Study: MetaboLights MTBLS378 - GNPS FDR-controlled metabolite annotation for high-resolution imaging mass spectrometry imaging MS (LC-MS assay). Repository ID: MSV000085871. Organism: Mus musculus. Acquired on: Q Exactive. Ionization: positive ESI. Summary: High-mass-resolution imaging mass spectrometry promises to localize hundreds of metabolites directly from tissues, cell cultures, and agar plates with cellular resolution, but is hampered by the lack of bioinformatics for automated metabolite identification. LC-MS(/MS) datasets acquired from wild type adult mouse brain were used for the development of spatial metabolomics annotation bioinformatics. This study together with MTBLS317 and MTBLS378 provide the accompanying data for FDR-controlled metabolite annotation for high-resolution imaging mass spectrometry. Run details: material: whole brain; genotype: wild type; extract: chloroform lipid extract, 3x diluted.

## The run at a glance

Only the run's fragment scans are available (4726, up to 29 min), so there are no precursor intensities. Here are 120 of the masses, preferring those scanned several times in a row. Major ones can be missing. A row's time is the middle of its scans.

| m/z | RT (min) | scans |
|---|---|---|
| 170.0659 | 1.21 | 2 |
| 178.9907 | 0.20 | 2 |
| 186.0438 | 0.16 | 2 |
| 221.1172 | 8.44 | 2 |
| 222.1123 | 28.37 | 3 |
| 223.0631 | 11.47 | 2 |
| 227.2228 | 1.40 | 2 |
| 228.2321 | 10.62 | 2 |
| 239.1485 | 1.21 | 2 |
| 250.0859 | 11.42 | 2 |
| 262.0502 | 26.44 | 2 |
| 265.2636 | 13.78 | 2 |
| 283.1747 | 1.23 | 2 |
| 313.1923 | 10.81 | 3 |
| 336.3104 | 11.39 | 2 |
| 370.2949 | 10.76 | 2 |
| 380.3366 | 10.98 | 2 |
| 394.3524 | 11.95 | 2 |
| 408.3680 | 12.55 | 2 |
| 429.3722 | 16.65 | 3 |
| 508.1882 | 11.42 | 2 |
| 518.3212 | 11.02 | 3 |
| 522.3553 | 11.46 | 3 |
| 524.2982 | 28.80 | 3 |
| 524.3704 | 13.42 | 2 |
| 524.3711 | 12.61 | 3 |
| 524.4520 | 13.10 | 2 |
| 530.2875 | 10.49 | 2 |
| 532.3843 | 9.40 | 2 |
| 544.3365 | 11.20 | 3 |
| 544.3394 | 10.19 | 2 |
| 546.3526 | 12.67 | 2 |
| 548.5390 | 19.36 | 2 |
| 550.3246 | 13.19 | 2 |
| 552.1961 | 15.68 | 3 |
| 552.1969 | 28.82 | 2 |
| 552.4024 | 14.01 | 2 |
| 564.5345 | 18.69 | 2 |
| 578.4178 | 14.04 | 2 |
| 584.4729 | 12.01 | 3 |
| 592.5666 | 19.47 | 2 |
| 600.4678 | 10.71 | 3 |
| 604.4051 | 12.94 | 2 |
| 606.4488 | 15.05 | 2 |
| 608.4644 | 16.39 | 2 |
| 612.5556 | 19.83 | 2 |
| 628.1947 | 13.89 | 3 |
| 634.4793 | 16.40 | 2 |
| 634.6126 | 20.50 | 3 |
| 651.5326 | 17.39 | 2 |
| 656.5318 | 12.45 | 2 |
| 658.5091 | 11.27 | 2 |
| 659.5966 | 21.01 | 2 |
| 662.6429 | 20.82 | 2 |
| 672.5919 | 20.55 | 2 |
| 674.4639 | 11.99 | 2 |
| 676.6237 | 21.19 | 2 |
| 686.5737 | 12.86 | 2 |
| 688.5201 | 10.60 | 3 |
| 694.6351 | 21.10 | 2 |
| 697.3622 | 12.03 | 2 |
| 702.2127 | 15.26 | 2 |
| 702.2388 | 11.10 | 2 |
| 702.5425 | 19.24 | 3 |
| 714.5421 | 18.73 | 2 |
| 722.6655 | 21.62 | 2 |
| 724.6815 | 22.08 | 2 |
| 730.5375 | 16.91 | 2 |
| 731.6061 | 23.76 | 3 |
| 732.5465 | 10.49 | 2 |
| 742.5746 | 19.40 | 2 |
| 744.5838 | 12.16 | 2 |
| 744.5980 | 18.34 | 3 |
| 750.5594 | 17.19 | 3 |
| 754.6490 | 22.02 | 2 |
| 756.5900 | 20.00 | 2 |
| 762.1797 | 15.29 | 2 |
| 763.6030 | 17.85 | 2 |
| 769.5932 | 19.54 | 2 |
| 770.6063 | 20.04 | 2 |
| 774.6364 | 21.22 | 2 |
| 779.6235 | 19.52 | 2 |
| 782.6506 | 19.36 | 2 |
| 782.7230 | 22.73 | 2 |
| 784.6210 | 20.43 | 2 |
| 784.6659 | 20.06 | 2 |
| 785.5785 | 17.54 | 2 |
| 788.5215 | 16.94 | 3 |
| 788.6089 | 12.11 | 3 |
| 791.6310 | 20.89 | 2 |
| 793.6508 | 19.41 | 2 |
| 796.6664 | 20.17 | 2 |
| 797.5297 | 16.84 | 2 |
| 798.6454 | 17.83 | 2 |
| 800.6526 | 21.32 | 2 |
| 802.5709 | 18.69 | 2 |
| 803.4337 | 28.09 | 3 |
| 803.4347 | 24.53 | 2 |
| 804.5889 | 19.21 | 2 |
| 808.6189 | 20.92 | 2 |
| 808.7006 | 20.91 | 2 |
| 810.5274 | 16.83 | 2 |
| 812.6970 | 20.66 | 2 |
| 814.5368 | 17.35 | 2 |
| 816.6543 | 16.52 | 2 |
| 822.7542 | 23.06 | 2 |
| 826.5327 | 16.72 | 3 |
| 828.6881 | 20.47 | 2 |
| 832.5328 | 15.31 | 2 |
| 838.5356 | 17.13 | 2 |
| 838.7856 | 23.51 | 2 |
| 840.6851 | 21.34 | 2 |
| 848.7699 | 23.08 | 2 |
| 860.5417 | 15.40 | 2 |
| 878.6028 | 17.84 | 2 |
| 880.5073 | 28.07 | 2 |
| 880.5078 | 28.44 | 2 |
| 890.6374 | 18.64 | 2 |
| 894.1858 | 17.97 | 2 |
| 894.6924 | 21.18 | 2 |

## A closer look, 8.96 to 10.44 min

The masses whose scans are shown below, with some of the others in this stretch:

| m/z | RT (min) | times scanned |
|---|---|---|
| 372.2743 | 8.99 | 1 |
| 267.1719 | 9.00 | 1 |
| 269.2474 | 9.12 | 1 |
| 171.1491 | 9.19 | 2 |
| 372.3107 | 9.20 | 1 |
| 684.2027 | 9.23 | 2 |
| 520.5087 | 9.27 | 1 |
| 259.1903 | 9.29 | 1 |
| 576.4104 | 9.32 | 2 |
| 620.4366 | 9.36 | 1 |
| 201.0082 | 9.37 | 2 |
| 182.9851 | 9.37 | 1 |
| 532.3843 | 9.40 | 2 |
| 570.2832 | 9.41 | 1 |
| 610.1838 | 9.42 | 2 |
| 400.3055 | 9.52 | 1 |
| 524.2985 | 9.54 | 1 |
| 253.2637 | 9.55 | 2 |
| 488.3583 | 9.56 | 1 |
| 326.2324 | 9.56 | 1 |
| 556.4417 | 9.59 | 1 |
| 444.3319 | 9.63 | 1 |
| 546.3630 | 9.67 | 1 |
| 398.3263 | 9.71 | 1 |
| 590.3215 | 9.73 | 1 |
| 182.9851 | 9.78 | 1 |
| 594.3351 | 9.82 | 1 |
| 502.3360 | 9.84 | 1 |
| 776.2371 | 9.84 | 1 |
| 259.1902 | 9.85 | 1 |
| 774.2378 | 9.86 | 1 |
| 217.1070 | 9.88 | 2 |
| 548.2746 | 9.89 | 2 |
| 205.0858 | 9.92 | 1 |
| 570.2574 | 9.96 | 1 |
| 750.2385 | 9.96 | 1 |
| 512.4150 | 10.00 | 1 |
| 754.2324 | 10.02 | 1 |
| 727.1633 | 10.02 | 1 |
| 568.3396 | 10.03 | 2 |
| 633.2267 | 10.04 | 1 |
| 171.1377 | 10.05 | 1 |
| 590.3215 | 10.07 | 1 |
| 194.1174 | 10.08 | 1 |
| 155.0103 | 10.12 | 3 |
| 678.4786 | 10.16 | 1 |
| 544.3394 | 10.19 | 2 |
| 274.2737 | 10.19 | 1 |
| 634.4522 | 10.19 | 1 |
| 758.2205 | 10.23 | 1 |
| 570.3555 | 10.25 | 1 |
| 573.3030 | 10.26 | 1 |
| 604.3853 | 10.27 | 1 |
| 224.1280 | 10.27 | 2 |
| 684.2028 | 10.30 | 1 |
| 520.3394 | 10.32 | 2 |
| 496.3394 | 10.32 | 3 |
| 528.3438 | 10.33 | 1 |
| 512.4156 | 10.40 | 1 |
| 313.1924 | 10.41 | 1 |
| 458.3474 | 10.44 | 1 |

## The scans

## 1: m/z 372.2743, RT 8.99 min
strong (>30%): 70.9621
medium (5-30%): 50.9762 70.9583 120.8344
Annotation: Best ion formula, uncertain: C20H38NO5+. Some main peaks are unassigned, so the spectrum may be mixed.

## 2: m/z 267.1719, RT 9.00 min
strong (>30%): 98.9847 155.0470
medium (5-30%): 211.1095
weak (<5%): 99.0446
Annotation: Tributyl phosphate, CCCCOP(=O)(OCCCC)OCCCC; C12H27O4P, [M+H]+. No standard was run. Confidence 0.92. Likely class: Organic phosphoric acids and derivatives.
Assigned peaks: 98.9847 H4O4P+; 155.0470 C4H12O4P+; 211.1095 C8H20O4P+ (loss of C4H8)
Candidates for C12H27O4P [M+H]+, with the chance of each: 0.92 Tributyl phosphate, CCCCOP(=O)(OCCCC)OCCCC; 0.08 other

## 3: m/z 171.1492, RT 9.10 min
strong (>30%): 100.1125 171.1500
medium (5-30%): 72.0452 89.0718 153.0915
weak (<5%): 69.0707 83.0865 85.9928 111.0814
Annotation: C9H19N2O+; most likely C9H18N2O as [M+H]+. No structure assigned. This scan alone may not settle the call. Confidence 0.87.
Assigned peaks: 69.0707 C5H9+; 72.0452 C3H6NO+ (loss of C6H13N); 83.0865 C6H11+ (loss of C3H8N2O); 89.0718 C3H9N2O+ (loss of C6H10); 100.1125 C6H14N+ (loss of C3H5NO); 111.0814 C7H11O+ (loss of C2H8N2); 171.1500 precursor

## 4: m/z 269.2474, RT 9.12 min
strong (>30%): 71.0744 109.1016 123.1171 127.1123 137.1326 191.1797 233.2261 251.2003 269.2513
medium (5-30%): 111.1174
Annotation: Best ion formula, uncertain: C17H33O2+. Confidence 0.83.
Assigned peaks: 109.1016 C8H13+; 111.1174 C8H15+; 123.1171 C9H15+; 127.1123 C8H15O+; 137.1326 C10H17+; 191.1797 C14H23+; 233.2261 C17H29+ (loss of 2 H2O)

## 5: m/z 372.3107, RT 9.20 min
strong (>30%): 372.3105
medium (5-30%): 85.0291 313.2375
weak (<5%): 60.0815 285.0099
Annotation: Ion formula C21H42NO4+; adduct and structure open. Confidence 1.00. Likely class: Fatty Acyls.
Assigned peaks: 60.0815 C3H10N+; 85.0291 C4H5O2+; 313.2375 C18H33O4+ (loss of C3H9N); 372.3105 precursor

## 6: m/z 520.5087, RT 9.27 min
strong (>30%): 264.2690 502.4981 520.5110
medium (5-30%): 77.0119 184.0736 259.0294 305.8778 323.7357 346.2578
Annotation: Lipid: Cer 18:1;O2/16:0 (C34H67NO3, [M+H-H2O]+).
Assigned peaks: 264.2690 C18H34N+; 502.4981 C34H64NO+ (loss of H2O); 520.5110 precursor

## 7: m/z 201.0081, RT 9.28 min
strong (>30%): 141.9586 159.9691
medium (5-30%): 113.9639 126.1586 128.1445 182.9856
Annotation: Reads as inorganic or metal-containing ion. Confidence 0.80.

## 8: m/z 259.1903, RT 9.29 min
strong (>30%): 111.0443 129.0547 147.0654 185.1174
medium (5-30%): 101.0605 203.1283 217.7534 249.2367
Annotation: [M+H]+, C14H26O4, CCCCOC(=O)CCCCC(=O)OCCCC, dibutyladipate [level 2].
Assigned peaks: 101.0605 C5H9O2+; 111.0443 C6H7O2+; 129.0547 C6H9O3+; 147.0654 C6H11O4+; 185.1174 C10H17O3+ (loss of C4H10O); 203.1283 C10H19O4+ (loss of C4H8)

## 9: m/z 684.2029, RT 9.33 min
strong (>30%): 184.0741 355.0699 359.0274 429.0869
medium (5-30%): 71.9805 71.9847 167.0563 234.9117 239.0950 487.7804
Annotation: Reads as siloxane background ion. Confidence 0.95.

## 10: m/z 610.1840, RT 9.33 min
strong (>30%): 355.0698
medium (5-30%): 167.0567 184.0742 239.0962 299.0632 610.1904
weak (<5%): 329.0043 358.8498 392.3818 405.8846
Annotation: Reads as siloxane background ion. Confidence 0.95.

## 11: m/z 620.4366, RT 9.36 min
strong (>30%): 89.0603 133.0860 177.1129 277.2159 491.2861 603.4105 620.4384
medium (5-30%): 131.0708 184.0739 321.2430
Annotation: [M+NH4]+ of C32H58O10; best candidate, uncertain: Igepal CA, CC(C)(C)CC(C)(C)c1ccc(OCCOCCOCCOCCOCCOCCOCCOCCOCCO)cc1. Confidence 0.67. Likely class: Benzene and substituted derivatives.
Assigned peaks: 89.0603 C4H9O2+; 131.0708 C6H11O3+; 133.0860 C6H13O3+; 177.1129 C8H17O4+; 277.2159 C18H29O2+; 321.2430 C20H33O3+; 491.2861 C24H43O10+; 603.4105 C32H59O10+ (loss of NH3); 620.4384 precursor
Candidates for C32H58O10 [M+NH4]+, with the chance of each: 0.67 Igepal CA, CC(C)(C)CC(C)(C)c1ccc(OCCOCCOCCOCCOCCOCCOCCOCCOCCO)cc1; 0.06 CCCCCCCCc1ccc(OCCOCCOCCOCCOCCOCCOCCOCCOCCO)cc1; 0.27 other

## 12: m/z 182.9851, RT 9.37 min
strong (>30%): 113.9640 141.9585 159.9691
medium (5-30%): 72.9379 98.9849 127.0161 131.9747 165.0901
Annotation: Reads as inorganic or metal-containing ion. Confidence 0.80.

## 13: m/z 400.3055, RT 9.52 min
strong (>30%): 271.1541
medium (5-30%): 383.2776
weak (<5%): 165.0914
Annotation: Ion formula C22H42NO5+; adduct and structure open. Confidence 1.00. Likely class: Benzene and substituted derivatives.
Assigned peaks: 165.0914 C10H13O2+; 271.1541 C14H23O5+; 383.2776 C22H39O5+ (loss of NH3)

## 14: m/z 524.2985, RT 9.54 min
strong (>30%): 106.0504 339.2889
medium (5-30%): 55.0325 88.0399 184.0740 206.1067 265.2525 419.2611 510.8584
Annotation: Lipid LPS 18:1 (C24H46NO9P, [M+H]+); chains and positions are not fixed. Confidence 0.94.
Assigned peaks: 88.0399 C3H6NO2+; 106.0504 C3H8NO3+; 265.2525 C18H33O+; 339.2889 C21H39O3+

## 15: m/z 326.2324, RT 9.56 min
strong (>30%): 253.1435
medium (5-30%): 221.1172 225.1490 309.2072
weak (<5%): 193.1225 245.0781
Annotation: Ion formula C18H32NO4+; adduct and structure open. Confidence 0.99.
Assigned peaks: 193.1225 C12H17O2+; 225.1490 C13H21O3+; 253.1435 C14H21O4+ (loss of C4H11N); 309.2072 C18H29O4+ (loss of NH3)

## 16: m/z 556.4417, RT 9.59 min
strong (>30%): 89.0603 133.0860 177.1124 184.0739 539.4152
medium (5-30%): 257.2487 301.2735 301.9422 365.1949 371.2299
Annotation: Formula C28H58O9 ([M+NH4]+), rings plus double bonds: 0. No structure assigned.
Assigned peaks: 89.0603 C4H9O2+; 133.0860 C6H13O3+; 177.1124 C8H17O4+; 257.2487 C16H33O2+; 301.2735 C18H37O3+; 539.4152 C28H59O9+ (loss of NH3)

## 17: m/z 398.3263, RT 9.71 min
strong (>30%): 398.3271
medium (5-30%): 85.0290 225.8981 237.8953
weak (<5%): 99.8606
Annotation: Best ion formula, uncertain: C23H44NO4+.

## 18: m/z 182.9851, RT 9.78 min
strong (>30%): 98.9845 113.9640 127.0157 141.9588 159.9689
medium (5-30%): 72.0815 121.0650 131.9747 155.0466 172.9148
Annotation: Reads as inorganic or metal-containing ion. Confidence 0.80.

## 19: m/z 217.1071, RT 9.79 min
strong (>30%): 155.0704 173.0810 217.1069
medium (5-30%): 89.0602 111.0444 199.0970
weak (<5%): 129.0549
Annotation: [M+H]+ of C10H16O5; best candidate, uncertain: Lactone G (AA-DEG), O=C1CCCCC(=O)OCCOCCO1. This scan alone may not settle the call. Confidence 0.58.
Assigned peaks: 89.0602 C4H9O2+; 111.0444 C6H7O2+; 129.0549 C6H9O3+ (loss of C4H8O2); 155.0704 C8H11O3+ (loss of C2H6O2); 173.0810 C8H13O4+ (loss of C2H4O); 199.0970 C10H15O4+ (loss of H2O); 217.1069 precursor
Candidates for C10H16O5 [M+H]+, with the chance of each: 0.58 Lactone G (AA-DEG), O=C1CCCCC(=O)OCCOCCO1; 0.42 other

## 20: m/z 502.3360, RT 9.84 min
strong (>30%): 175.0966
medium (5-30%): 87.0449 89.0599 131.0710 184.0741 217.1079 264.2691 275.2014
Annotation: Fragments with one fitting formula: 131.0710 C6H11O3+, 89.0599 C4H9O2+. Tentative formulas, best first: C24H49NNaO8+ 0.13.

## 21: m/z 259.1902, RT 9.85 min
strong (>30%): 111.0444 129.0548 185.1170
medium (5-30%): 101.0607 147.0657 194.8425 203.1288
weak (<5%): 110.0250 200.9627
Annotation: Likely dibutyladipate, CCCCOC(=O)CCCCC(=O)OCCCC (C14H26O4, [M+H]+). Confidence 0.76.
Assigned peaks: 101.0607 C5H9O2+; 111.0444 C6H7O2+; 129.0548 C6H9O3+; 147.0657 C6H11O4+; 185.1170 C10H17O3+ (loss of C4H10O)
Candidates for C14H26O4 [M+H]+, with the chance of each: 0.76 dibutyladipate, CCCCOC(=O)CCCCC(=O)OCCCC; 0.06 Diisobutyl adipate, CC(C)COC(=O)CCCCC(=O)OCC(C)C; 0.18 other

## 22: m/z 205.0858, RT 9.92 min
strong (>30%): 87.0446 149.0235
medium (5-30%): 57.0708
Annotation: Likely Monobutyl phthalate, CCCCOC(=O)c1ccccc1C(=O)O or a close isomer (C12H14O4, [M+H-H2O]+). Confidence 0.83.
Assigned peaks: 57.0708 C4H9+; 87.0446 C4H7O2+; 149.0235 C8H5O3+ (loss of C4H8)
Candidates for C12H14O4 [M+H-H2O]+, with the chance of each: 0.33 Monobutyl phthalate, CCCCOC(=O)c1ccccc1C(=O)O; 0.67 other

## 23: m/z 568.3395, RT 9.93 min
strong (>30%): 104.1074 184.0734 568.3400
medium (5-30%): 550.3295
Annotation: Likely the lipid LPC 22:6 (C30H50NO7P, [M+H]+). Confidence 0.89.
Assigned peaks: 104.1074 C5H14NO+; 550.3295 C30H49NO6P+ (loss of H2O); 568.3400 precursor

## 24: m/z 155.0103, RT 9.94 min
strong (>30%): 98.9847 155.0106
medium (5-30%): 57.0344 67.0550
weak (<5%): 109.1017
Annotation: Ion formula C3H8O5P+; adduct and structure open. This scan alone may not settle the call. Confidence 0.97.
Assigned peaks: 57.0344 C3H5O+ (loss of H3PO4); 98.9847 H4O4P+ (loss of C3H4O); 155.0106 precursor

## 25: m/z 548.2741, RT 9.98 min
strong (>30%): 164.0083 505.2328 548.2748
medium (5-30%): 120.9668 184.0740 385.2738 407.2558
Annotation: Ion formula C27H44NNaO7P+; adduct and structure open. Confidence 0.98. Likely class: Glycerophospholipids.
Assigned peaks: 164.0083 C2H8NNaO4P+; 385.2738 C25H37O3+; 505.2328 C25H39NaO7P+ (loss of C2H5N); 548.2748 precursor

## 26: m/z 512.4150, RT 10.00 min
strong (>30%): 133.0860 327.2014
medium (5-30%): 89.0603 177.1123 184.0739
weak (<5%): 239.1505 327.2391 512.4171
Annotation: C26H58NO8+; most likely C26H54O8 as [M+NH4]+. No structure assigned. Confidence 0.95. Likely class: Organooxygen compounds.
Assigned peaks: 89.0603 C4H9O2+; 133.0860 C6H13O3+; 177.1123 C8H17O4+; 327.2014 C14H31O8+; 512.4171 precursor
Candidates for C26H54O8 [M+NH4]+, with the chance of each: 0.14 Dodecylheptaglycol, CCCCCCCCCCCCOCCOCCOCCOCCOCCOCCOCCO; 0.07 CCCCCCCCCCC(C)OCCOCCOCCOCCOCCOCCOCCO (in silico); 0.06 CCCCCCCC(CCCC)OCCOCCOCCOCCOCCOCCOCCO; 0.73 other

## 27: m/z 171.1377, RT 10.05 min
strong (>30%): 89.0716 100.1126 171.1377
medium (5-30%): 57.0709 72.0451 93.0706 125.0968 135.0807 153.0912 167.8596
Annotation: C10H19O2+; most likely C10H18O2 as [M+H]+. No structure assigned. Some main peaks are unassigned, so the spectrum may be mixed.

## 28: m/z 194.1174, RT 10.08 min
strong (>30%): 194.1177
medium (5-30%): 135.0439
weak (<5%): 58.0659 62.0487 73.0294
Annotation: C11H16NO2+; most likely C11H15NO2 as [M+H]+. No structure assigned. Confidence 0.90.
Assigned peaks: 58.0659 C3H8N+; 73.0294 C3H5O2+; 135.0439 C8H7O2+ (loss of C3H9N); 194.1177 precursor
Candidates for C11H15NO2 [M+H]+, with the chance of each: 0.35 1,3-Benzodioxolylbutanamine, CCC(N)Cc1ccc2c(c1)OCO2; 0.05 3-[[ethyl(methyl)amino]methyl]benzoic acid, CCN(C)Cc1cccc(C(=O)O)c1; 0.60 other

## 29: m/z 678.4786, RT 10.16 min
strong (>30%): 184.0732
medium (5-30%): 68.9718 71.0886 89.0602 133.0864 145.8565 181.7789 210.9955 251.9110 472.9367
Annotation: Fragments with one fitting formula: 133.0864 C6H13O3+, 89.0602 C4H9O2+.

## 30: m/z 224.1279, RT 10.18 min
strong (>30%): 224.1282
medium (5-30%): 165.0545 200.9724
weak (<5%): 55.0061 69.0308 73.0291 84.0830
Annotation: Best ion formula, uncertain: C12H18NO3+. Confidence 0.71.
Assigned peaks: 73.0291 C3H5O2+; 165.0545 C9H9O3+ (loss of C3H9N); 224.1282 precursor

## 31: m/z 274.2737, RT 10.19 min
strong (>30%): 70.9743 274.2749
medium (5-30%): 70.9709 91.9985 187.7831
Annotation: Best ion formula, uncertain: C16H36NO2+. Some main peaks are unassigned, so the spectrum may be mixed.

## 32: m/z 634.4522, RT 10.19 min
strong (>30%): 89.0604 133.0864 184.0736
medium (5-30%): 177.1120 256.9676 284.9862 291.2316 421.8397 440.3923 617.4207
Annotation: Fragments with one fitting formula: 133.0864 C6H13O3+, 89.0604 C4H9O2+. Commonly read as 133.0864 (polyethylene glycol unit), 89.0604 (polyethylene glycol unit), though other structures fit.

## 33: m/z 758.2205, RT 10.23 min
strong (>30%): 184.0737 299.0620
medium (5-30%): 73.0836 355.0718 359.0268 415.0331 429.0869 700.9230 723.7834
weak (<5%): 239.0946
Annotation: Reads as siloxane background ion. Confidence 0.95.

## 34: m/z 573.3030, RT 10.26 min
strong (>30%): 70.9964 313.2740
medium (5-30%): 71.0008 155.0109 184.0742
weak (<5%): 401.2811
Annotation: Likely the lipid LPI 16:0 (C25H49O12P, [M+H]+). Confidence 0.72.
Assigned peaks: 155.0109 C3H8O5P+; 313.2740 C19H37O3+; 401.2811 C22H42O4P+

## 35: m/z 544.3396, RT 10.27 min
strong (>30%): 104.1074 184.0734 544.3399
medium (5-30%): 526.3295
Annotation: Lipid: LPC 20:4 (C28H50NO7P, [M+H]+). The chain is known only by its carbons and double bonds.
Assigned peaks: 104.1074 C5H14NO+; 526.3295 C28H49NO6P+ (loss of H2O); 544.3399 precursor

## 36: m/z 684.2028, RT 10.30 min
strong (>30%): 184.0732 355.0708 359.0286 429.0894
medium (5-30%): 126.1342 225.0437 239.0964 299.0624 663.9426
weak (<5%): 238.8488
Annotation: Reads as siloxane background ion. Confidence 0.95.

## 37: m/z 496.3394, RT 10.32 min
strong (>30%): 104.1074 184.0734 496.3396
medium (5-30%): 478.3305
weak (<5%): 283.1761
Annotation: LPC 16:0, C24H50NO7P, [M+H]+; lysophosphatidylcholine by its class-specific fragments.
Assigned peaks: 104.1074 C5H14NO+; 478.3305 C24H49NO6P+ (loss of H2O); 496.3396 precursor

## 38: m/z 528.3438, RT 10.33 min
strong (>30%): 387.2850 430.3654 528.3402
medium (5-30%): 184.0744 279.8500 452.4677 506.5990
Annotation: A weak lead: CerP 26:1;O2, C26H52NO6P, [M+Na]+. Another ion of the same compound would help confirm this. Confidence 0.66.
Assigned peaks: 430.3654 C26H49NNaO2+ (loss of H3PO4); 528.3402 precursor

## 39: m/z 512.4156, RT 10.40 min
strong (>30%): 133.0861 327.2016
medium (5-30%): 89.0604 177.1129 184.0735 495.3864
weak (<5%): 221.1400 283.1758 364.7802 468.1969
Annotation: C26H58NO8+; most likely C26H54O8 as [M+NH4]+. No structure assigned. Confidence 0.96.
Assigned peaks: 89.0604 C4H9O2+; 133.0861 C6H13O3+; 177.1129 C8H17O4+; 283.1758 C12H27O7+; 327.2016 C14H31O8+
Candidates for C26H54O8 [M+NH4]+, with the chance of each: 0.14 Dodecylheptaglycol, CCCCCCCCCCCCOCCOCCOCCOCCOCCOCCOCCO; 0.07 CCCCCCCCCCC(C)OCCOCCOCCOCCOCCOCCOCCO (in silico); 0.06 CCCCCCCC(CCCC)OCCOCCOCCOCCOCCOCCOCCO; 0.73 other

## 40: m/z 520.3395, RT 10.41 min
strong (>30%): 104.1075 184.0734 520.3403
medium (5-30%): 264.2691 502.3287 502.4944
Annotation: lysophosphatidylcholine; LPC 18:2; C26H50NO7P; [M+H]+.
Assigned peaks: 104.1075 C5H14NO+; 264.2691 C18H34N+; 502.3287 C26H49NO6P+ (loss of H2O); 520.3403 precursor

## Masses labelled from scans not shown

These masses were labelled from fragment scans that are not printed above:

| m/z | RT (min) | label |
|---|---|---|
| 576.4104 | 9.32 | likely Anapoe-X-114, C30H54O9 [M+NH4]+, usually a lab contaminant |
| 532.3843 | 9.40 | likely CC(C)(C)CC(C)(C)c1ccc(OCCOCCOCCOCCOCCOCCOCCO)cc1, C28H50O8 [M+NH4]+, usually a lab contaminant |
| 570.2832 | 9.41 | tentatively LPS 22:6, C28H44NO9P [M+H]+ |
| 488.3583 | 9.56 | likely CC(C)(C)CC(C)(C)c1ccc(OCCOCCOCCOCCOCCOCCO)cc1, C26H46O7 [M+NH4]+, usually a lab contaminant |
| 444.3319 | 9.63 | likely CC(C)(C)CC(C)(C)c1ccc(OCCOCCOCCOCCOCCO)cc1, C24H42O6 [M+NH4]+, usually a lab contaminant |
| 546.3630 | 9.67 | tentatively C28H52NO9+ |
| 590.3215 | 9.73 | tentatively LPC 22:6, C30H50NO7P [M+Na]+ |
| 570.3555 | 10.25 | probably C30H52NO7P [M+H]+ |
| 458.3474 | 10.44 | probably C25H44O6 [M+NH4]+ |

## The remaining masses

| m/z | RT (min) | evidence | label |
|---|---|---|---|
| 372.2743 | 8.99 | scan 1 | tentatively C20H38NO5+ (the spectrum may be mixed) |
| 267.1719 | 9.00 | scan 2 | Tributyl phosphate, C12H27O4P [M+H]+, usually a lab contaminant |
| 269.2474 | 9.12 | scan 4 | tentatively C17H33O2+ |
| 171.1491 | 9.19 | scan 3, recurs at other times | probably C9H18N2O [M+H]+ (perhaps background, or a peak's tail) |
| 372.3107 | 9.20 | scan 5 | C21H42NO4+ |
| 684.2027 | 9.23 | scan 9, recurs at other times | probably a siloxane background ion (perhaps background, or a peak's tail) |
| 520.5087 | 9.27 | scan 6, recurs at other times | Cer 18:1;O2/16:0, C34H67NO3 [M+H-H2O]+ (perhaps background, or a peak's tail) |
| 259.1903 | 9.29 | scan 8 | putatively dibutyladipate, C14H26O4 [M+H]+, usually a lab contaminant |
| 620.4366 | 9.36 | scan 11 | tentatively Igepal CA, C32H58O10 [M+NH4]+, usually a lab contaminant |
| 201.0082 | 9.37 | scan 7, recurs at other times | probably an inorganic or metal-containing ion (perhaps background, or a peak's tail) |
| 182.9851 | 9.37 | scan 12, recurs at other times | probably an inorganic or metal-containing ion (perhaps background, or a peak's tail) |
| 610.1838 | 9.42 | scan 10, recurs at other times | probably a siloxane background ion (perhaps background, or a peak's tail) |
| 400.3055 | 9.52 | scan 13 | C22H42NO5+, in a PEG-type series, so probably a contaminant |
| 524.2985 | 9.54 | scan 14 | LPS 18:1, C24H46NO9P [M+H]+ |
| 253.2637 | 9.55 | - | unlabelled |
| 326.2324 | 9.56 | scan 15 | C18H32NO4+ |
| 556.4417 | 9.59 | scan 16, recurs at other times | probably C28H58O9 [M+NH4]+ (perhaps background, or a peak's tail) |
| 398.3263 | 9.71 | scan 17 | tentatively C23H44NO4+ |
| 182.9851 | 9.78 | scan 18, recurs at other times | probably an inorganic or metal-containing ion (perhaps background, or a peak's tail) |
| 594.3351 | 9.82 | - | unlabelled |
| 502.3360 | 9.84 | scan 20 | unlabelled |
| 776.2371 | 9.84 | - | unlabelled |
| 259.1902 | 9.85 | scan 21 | likely dibutyladipate, C14H26O4 [M+H]+, usually a lab contaminant |
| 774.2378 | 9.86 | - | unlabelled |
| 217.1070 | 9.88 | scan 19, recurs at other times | tentatively Lactone G (AA-DEG), C10H16O5 [M+H]+, usually a lab contaminant (perhaps background, or a peak's tail) |
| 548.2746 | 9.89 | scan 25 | C27H44NNaO7P+ |
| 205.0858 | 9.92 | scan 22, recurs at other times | likely Monobutyl phthalate or an isomer, C12H14O4 [M+H-H2O]+, usually a lab contaminant (perhaps background, or a peak's tail) |
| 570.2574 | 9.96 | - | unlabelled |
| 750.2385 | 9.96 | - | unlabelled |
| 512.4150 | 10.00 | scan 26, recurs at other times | probably C26H54O8 [M+NH4]+ (perhaps background, or a peak's tail) |
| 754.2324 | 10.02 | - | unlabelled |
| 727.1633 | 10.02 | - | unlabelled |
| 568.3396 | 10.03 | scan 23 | likely LPC 22:6, C30H50NO7P [M+H]+ |
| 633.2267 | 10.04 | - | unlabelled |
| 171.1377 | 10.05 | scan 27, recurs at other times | probably C10H18O2 [M+H]+ (the spectrum may be mixed) (perhaps background, or a peak's tail) |
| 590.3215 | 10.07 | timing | probably [M+Na]+ of the molecule that gives 568.3396 (likely LPC 22:6) |
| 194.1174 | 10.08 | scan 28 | probably C11H15NO2 [M+H]+ |
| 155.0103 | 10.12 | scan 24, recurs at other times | probably C3H8O5P+ (perhaps background, or a peak's tail) |
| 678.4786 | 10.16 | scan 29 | unlabelled |
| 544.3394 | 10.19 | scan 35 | LPC 20:4, C28H50NO7P [M+H]+ |
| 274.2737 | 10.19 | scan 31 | tentatively C16H36NO2+ (the spectrum may be mixed) |
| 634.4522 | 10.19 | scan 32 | unlabelled |
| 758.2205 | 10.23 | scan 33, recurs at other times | probably a siloxane background ion (perhaps background, or a peak's tail) |
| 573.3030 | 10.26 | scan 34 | likely LPI 16:0, C25H49O12P [M+H]+ |
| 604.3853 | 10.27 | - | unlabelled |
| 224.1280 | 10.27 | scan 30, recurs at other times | tentatively C12H18NO3+ (perhaps background, or a peak's tail) |
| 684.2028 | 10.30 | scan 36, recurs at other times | probably a siloxane background ion (perhaps background, or a peak's tail) |
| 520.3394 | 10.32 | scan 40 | LPC 18:2, C26H50NO7P [M+H]+ |
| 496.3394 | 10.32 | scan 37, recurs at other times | LPC 16:0, C24H50NO7P [M+H]+ (perhaps background, or a peak's tail) |
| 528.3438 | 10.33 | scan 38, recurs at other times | tentatively CerP 26:1;O2, C26H52NO6P [M+Na]+, often an added standard (perhaps background, or a peak's tail) |
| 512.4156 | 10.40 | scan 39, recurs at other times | probably C26H54O8 [M+NH4]+ (perhaps background, or a peak's tail) |
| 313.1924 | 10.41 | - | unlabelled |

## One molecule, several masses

- At 10.03 min, 2 masses probably come from one molecule, likely LPC 22:6 (C30H50NO7P): 568.3396 [M+H]+ and 590.3215 [M+Na]+.